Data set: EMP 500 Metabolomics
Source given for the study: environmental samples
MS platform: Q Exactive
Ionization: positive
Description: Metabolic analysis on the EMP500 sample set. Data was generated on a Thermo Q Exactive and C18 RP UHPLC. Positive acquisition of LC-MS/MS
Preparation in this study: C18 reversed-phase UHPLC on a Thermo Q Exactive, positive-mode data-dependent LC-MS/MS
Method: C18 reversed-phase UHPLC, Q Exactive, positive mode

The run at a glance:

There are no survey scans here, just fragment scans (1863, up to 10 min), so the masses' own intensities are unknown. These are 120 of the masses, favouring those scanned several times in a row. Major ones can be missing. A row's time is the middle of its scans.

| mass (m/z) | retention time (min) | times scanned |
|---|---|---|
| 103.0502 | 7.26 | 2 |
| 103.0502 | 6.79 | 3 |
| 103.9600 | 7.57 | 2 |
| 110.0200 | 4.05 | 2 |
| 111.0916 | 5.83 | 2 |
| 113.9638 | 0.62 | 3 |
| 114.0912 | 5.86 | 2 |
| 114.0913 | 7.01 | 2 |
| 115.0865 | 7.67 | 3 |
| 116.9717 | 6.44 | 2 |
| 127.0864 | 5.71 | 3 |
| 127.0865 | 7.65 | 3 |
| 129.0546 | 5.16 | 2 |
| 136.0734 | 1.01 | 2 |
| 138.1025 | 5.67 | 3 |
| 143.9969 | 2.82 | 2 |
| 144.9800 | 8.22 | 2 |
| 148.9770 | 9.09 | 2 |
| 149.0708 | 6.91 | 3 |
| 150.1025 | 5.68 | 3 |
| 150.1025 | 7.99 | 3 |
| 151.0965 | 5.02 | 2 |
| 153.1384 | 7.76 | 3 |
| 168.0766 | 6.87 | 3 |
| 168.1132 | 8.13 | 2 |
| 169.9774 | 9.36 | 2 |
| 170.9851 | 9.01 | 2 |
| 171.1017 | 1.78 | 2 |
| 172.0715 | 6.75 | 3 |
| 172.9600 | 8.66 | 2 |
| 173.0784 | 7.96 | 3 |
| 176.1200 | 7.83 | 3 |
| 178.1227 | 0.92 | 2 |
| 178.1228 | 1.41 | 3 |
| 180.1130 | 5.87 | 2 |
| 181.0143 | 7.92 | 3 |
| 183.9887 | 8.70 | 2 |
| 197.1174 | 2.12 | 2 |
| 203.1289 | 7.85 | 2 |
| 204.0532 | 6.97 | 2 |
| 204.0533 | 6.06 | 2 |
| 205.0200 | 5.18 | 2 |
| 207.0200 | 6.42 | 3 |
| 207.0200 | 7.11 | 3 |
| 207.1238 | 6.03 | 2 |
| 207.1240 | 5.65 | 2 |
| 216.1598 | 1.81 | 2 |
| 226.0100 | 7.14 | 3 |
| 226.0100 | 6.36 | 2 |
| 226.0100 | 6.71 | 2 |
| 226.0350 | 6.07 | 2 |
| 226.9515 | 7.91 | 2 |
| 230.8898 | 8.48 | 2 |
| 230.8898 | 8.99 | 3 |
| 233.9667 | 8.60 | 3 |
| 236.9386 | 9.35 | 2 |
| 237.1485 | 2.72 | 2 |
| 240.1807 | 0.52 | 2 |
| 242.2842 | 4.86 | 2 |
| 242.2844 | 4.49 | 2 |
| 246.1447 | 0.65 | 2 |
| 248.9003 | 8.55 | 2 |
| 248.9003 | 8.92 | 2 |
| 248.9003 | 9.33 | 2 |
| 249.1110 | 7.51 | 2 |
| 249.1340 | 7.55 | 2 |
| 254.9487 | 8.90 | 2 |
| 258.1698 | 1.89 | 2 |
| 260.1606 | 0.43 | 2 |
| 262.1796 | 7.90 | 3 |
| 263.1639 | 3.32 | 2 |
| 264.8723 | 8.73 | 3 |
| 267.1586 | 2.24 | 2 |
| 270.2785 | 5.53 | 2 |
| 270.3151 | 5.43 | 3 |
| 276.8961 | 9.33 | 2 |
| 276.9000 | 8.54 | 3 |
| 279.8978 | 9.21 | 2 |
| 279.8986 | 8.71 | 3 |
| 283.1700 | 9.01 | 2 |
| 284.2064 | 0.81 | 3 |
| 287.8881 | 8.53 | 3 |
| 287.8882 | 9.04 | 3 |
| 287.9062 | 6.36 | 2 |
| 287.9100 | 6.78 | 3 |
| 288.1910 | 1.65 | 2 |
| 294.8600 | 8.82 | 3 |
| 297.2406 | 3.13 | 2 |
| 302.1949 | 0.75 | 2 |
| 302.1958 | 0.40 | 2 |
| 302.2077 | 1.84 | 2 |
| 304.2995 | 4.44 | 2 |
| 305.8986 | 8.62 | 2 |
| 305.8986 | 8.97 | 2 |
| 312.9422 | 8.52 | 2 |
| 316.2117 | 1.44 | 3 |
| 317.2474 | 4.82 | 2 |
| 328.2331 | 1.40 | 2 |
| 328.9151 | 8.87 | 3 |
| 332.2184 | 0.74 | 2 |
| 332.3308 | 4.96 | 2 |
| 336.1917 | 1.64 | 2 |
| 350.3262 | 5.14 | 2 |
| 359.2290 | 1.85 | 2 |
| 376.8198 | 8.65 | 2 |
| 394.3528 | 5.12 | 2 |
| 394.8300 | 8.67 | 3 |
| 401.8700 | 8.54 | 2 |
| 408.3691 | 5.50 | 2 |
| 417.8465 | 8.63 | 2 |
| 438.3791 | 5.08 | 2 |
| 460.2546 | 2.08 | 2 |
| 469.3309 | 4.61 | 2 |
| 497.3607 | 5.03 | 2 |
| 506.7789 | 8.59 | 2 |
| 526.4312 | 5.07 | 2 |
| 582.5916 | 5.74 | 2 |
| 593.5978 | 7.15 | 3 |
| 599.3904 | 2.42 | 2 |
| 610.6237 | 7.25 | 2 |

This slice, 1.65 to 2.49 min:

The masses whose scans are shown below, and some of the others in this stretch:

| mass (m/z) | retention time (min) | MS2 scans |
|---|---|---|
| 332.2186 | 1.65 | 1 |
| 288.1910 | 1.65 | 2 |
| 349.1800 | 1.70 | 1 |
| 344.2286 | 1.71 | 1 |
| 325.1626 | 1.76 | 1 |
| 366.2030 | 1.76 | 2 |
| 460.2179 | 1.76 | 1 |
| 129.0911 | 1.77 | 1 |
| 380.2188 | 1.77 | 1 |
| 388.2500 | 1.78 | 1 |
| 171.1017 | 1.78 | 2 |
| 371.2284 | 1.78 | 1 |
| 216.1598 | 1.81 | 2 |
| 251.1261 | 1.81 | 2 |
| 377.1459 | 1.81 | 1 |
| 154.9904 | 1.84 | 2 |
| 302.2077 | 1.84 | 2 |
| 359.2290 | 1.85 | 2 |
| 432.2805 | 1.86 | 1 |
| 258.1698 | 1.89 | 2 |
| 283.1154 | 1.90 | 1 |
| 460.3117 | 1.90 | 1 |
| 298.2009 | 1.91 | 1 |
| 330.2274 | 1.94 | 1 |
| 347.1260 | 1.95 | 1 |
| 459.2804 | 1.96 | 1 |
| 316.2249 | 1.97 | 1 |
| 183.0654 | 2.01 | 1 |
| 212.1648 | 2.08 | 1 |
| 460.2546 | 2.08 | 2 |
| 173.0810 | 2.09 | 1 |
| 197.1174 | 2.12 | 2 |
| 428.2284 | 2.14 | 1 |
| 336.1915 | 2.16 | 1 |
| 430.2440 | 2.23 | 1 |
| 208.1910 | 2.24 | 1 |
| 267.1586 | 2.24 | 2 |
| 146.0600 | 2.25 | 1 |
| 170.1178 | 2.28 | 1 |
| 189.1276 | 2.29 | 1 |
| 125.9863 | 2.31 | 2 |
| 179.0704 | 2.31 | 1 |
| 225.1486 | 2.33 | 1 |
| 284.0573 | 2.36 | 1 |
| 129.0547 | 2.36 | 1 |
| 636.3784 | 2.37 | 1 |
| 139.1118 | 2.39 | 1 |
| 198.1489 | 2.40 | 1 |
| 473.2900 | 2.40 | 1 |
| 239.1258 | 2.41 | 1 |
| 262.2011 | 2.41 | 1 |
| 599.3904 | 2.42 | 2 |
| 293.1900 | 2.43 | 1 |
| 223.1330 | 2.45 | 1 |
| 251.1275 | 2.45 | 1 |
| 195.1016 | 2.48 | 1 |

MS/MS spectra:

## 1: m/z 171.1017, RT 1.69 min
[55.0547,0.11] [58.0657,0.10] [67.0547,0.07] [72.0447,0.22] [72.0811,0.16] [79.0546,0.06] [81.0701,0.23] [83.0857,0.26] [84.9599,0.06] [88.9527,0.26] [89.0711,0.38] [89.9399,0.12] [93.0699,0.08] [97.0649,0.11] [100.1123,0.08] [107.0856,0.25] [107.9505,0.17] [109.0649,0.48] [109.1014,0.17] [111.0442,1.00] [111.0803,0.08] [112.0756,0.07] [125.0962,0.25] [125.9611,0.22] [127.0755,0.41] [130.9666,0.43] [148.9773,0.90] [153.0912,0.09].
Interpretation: Peaks explained: 127.0755 C7H11O2+, 111.0442 C6H7O2+, 109.0649 C7H9O+. Ion C9H15O3+, likely [M+H]+ of C9H14O3; structure open. Confidence 0.87.

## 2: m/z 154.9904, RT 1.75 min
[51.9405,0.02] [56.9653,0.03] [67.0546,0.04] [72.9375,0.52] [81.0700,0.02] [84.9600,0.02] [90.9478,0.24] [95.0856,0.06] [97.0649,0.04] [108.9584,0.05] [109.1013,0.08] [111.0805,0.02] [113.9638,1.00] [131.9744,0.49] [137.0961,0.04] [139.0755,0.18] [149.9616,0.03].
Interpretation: Likely inorganic or metal-containing ion. Confidence 0.80.

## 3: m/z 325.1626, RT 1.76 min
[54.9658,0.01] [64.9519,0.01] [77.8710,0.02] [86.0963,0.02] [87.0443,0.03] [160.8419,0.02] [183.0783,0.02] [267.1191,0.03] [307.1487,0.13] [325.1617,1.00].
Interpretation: Fragments with one fitting formula: 87.0443 C4H7O2+, 86.0963 C5H12N+. Commonly read as 86.0963 (leucine or isoleucine immonium), though other structures fit.

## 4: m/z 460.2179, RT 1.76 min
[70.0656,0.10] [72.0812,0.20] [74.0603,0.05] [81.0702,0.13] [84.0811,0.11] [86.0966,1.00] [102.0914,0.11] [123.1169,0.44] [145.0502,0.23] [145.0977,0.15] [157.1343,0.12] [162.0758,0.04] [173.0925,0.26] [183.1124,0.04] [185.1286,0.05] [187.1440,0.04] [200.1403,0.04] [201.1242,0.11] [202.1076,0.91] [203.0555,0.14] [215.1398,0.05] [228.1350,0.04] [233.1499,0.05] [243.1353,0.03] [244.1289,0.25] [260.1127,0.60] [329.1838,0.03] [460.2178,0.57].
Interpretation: Fragments with one fitting formula: 157.1343 C8H17N2O+, 123.1169 C9H15+, 86.0966 C5H12N+, 81.0702 C6H9+, 72.0812 C4H10N+. Commonly read as 86.0966 (leucine or isoleucine immonium), though other structures fit.

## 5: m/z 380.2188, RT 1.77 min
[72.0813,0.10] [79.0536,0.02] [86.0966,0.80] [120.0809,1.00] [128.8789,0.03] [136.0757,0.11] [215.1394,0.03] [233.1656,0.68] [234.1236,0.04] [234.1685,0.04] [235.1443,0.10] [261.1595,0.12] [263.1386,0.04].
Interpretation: Assigned ions: 233.1656 C14H21N2O+, 120.0809 C8H10N+, 86.0966 C5H12N+. Ion C19H30N3O5+, likely [M+H]+ of C19H29N3O5; structure open. Confidence 1.00. Likely class: Polypeptides.
Ranked candidates for C19H29N3O5 [M+H]+:
- 0.22 Ile-Phe-Thr, CCC(C)C(N)C(=O)NC(Cc1ccccc1)C(=O)NC(C(=O)O)C(C)O
- 0.19 Leu-Phe-Thr, CC(C)CC(N)C(=O)NC(Cc1ccccc1)C(=O)NC(C(=O)O)C(C)O
- 0.59 none of these

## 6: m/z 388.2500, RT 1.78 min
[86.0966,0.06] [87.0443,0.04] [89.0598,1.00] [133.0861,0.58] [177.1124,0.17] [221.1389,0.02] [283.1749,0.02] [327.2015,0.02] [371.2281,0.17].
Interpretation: Fragments with one fitting formula: 89.0598 C4H9O2+, 86.0966 C5H12N+. Commonly read as 89.0598 (polyethylene glycol unit), though other structures fit.

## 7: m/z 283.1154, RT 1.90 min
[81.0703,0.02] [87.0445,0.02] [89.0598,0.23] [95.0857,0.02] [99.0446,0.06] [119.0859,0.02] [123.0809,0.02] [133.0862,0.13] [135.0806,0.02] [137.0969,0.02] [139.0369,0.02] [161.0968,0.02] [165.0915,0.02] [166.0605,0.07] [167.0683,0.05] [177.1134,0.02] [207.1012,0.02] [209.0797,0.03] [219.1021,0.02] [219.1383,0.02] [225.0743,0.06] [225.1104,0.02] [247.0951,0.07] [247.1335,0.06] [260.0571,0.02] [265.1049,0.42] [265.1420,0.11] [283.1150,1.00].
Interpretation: Assigned product ions: 265.1049 C12H18NaO5+, 225.0743 C9H14NaO5+, 167.0683 C7H12NaO3+, 133.0862 C6H13O3+, 99.0446 C5H7O2+, 89.0598 C4H9O2+. Ion C12H20NaO6+, likely [M+Na]+ of C12H20O6; structure open. Confidence 0.97.

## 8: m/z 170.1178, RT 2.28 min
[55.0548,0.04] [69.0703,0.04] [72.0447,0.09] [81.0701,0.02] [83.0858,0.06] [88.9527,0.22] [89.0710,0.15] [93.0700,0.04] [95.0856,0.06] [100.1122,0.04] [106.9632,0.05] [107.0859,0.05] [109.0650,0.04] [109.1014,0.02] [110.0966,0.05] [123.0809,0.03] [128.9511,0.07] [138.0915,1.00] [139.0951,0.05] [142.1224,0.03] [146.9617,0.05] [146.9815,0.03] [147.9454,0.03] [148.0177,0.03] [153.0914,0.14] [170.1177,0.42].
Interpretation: Assigned product ions: 153.0914 C9H13O2+, 138.0915 C8H12NO+, 72.0447 C3H6NO+. Ion C9H16NO2+, likely [M+H]+ of C9H15NO2; structure open. Confidence 0.75.

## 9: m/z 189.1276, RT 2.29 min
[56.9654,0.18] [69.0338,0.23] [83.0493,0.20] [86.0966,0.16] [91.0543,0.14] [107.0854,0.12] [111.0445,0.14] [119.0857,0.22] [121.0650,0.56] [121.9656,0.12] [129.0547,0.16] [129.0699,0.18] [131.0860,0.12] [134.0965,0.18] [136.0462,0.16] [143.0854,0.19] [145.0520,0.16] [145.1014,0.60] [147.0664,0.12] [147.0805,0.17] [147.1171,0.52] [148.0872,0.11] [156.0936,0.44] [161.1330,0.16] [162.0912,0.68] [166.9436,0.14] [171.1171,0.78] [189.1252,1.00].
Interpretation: Precursor loses H2O to 171.1171, C2H2O to 147.1171, C2H6O to 143.0854, C5H8 to 121.0650. Fragments with one fitting formula: 171.1171 C13H15+, 147.1171 C11H15+, 145.1014 C11H13+, 119.0857 C9H11+, 69.0338 C4H5O+.

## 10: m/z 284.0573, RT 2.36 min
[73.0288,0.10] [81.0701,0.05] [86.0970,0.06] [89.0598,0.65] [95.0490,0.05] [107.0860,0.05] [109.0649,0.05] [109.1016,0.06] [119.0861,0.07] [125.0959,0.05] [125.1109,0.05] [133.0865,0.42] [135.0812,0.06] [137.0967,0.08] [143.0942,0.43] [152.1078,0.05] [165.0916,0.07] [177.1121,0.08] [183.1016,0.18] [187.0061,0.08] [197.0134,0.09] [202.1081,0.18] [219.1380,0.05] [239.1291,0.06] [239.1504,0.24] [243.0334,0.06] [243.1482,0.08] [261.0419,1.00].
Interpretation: Fragments with one fitting formula: 119.0861 C9H11+, 109.1016 C8H13+, 107.0860 C8H11+, 89.0598 C4H9O2+, 73.0288 C3H5O2+. Commonly read as 89.0598 (polyethylene glycol unit), though other structures fit.

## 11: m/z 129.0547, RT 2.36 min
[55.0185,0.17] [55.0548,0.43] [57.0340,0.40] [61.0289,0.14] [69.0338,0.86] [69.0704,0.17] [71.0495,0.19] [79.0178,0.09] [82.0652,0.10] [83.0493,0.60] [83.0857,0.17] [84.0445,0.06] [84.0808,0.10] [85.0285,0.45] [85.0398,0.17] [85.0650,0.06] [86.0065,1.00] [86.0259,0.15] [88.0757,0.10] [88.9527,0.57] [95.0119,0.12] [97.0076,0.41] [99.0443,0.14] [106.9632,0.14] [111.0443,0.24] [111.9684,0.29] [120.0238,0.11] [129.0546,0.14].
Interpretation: Precursor loses H2O to 111.0443, CH2O2 to 83.0493, C2H4O2 to 69.0338, C2H2O3 to 55.0548. Fragments with one fitting formula: 85.0285 C4H5O2+, 83.0493 C5H7O+, 69.0338 C4H5O+, 57.0340 C3H5O+, 55.0548 C4H7+.

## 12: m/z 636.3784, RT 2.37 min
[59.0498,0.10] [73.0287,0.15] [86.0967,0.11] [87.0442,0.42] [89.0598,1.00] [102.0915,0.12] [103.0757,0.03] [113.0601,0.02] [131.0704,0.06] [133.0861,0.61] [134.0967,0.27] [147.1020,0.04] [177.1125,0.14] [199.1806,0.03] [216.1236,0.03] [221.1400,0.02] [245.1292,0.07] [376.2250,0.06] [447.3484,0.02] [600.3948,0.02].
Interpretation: The ion is C27H58NO15+. This scan alone may not settle the call. Confidence 0.92.

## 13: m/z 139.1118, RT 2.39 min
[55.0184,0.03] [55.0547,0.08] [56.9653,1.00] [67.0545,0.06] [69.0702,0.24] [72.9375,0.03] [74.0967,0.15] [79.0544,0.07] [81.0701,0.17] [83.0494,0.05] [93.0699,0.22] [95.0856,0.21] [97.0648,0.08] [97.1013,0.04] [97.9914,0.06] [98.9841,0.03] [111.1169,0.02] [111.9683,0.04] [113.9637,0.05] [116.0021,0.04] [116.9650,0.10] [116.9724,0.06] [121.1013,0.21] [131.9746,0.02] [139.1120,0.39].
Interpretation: Fragments: 121.1013 C9H13+, 93.0699 C7H9+, 69.0702 C5H9+. The ion is C9H15O+.

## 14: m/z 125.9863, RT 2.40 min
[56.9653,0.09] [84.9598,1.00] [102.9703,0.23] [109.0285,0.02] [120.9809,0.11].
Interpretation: Reads as calcium adduct ion (CaC3H4NO2+). Confidence 0.65.

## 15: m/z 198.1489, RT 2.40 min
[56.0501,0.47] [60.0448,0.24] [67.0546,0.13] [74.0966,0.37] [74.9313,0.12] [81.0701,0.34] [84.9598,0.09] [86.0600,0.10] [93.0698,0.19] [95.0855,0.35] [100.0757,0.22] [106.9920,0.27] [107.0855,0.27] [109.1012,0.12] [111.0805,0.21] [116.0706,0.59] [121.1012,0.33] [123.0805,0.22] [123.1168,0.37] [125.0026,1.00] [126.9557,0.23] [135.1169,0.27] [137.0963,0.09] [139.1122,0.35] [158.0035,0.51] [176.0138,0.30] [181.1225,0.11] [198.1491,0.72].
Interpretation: The ion is C11H20NO2+. This scan alone may not settle the call. Confidence 0.93.

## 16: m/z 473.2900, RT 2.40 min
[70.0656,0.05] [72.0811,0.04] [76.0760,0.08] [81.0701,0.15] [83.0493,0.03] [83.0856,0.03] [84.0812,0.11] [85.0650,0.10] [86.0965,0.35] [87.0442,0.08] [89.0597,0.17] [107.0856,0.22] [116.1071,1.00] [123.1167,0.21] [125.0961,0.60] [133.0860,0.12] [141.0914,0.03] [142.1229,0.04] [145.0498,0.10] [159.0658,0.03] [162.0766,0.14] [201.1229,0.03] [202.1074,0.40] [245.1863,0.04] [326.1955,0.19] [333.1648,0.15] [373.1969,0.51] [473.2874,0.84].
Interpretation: Fragments with one fitting formula: 123.1167 C9H15+, 107.0856 C8H11+, 89.0597 C4H9O2+, 86.0965 C5H12N+, 81.0701 C6H9+. Commonly read as 89.0597 (polyethylene glycol unit), 86.0965 (leucine or isoleucine immonium), though other structures fit.

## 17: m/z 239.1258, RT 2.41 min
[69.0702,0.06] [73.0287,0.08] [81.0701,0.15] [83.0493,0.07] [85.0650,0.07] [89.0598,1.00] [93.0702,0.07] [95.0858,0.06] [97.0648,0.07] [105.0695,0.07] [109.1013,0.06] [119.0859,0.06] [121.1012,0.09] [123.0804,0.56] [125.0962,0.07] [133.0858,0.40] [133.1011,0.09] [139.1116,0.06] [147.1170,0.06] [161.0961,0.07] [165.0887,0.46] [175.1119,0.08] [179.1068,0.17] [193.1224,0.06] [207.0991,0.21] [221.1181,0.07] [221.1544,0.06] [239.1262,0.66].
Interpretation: Ion C11H20NaO4+, likely [M+Na]+ of C11H20O4; structure open. This scan alone may not settle the call. Confidence 0.81.

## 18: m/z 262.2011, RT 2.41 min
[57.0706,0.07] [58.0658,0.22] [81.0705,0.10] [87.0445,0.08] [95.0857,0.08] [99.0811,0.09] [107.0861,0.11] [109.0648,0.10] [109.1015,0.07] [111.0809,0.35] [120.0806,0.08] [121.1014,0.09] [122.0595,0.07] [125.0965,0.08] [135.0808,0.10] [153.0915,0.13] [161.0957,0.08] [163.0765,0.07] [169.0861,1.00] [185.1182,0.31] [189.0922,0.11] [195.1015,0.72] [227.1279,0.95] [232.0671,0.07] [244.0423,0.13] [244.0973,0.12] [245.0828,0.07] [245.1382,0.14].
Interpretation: Ion formula probably C13H28NO4+. This scan alone may not settle the call. Some main peaks are unassigned, so the spectrum may be mixed.

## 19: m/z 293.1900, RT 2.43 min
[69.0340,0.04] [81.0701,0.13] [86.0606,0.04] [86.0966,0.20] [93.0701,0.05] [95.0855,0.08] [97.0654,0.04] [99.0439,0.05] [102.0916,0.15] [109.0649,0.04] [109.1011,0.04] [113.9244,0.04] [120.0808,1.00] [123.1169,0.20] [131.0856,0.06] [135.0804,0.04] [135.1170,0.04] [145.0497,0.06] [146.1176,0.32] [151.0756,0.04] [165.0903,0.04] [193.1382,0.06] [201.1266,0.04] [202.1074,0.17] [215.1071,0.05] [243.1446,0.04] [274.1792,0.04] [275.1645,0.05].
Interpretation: Fragments with one fitting formula: 123.1169 C9H15+, 102.0916 C5H12NO+, 95.0855 C7H11+, 86.0966 C5H12N+, 81.0701 C6H9+. Commonly read as 86.0966 (leucine or isoleucine immonium), though other structures fit.

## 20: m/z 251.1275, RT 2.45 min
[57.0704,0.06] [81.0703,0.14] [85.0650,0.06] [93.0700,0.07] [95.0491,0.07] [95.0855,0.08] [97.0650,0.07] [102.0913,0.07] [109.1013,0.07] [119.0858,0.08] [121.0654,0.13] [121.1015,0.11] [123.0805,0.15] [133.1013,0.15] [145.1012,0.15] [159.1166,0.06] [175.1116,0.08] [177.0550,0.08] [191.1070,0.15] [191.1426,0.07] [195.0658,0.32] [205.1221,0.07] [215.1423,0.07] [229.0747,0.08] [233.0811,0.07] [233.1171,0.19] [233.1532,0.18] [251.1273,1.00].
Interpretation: Peaks explained: 233.1171 C14H17O3+, 195.0658 C10H11O4+, 145.1012 C11H13+, 123.0805 C8H11O+. Ion C14H19O4+, likely [M+H]+ of C14H18O4; structure open. Confidence 0.75.

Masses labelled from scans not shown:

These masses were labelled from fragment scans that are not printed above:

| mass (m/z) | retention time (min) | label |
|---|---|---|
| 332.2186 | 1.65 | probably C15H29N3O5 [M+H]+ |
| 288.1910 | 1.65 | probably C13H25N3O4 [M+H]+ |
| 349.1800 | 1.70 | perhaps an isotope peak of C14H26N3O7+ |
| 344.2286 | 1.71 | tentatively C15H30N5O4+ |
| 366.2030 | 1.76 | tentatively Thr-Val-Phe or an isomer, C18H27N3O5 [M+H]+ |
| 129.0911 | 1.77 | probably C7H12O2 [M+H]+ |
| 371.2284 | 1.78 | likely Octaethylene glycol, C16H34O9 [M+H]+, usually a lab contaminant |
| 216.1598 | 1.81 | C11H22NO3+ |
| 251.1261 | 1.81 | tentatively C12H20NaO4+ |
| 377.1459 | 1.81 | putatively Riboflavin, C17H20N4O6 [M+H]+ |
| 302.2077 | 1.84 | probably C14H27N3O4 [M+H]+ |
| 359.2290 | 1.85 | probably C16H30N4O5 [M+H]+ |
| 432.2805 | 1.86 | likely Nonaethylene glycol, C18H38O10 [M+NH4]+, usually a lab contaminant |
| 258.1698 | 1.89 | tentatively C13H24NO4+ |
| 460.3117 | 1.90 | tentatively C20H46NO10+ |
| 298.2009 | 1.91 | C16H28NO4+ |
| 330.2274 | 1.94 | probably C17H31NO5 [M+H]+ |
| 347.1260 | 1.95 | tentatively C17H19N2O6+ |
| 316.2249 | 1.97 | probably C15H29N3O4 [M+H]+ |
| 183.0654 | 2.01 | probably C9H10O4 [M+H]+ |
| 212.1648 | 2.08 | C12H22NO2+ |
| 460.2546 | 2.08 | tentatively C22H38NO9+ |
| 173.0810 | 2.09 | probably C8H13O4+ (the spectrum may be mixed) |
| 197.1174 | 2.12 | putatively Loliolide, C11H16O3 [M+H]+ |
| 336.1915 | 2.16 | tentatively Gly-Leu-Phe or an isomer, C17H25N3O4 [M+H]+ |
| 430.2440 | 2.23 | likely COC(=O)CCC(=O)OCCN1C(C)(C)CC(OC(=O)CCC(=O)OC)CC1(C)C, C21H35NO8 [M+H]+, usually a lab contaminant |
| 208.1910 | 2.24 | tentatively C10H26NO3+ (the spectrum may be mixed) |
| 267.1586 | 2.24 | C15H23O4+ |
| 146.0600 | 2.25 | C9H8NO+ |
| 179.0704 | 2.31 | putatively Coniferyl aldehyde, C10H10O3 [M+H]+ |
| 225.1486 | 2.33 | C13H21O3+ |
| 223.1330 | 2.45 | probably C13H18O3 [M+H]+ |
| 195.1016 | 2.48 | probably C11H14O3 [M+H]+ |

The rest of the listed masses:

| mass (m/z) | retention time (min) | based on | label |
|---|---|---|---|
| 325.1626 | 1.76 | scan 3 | no label |
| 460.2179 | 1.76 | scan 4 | no label |
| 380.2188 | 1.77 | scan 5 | probably C19H29N3O5 [M+H]+ |
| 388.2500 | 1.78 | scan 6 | no label |
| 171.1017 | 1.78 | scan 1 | probably C9H14O3 [M+H]+ |
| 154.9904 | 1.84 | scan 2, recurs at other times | probably an inorganic or metal-containing ion (perhaps background, or a peak's tail) |
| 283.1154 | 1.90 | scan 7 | probably C12H20O6 [M+Na]+ |
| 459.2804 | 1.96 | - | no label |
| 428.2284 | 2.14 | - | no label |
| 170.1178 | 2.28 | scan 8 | probably C9H15NO2 [M+H]+ |
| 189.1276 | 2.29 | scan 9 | no label |
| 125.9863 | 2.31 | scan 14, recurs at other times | probably a calcium adduct ion (perhaps background, or a peak's tail) |
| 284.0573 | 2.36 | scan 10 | no label |
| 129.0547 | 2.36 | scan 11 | no label |
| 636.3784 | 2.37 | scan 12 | probably C27H58NO15+ |
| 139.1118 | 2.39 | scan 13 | probably C9H15O+ |
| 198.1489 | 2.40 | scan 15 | probably C11H20NO2+ |
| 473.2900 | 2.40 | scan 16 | no label |
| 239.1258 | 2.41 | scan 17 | probably C11H20O4 [M+Na]+ |
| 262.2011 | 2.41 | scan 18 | tentatively C13H28NO4+ (the spectrum may be mixed) |
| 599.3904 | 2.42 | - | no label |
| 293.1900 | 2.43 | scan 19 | no label |
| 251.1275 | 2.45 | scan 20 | probably C14H18O4 [M+H]+ |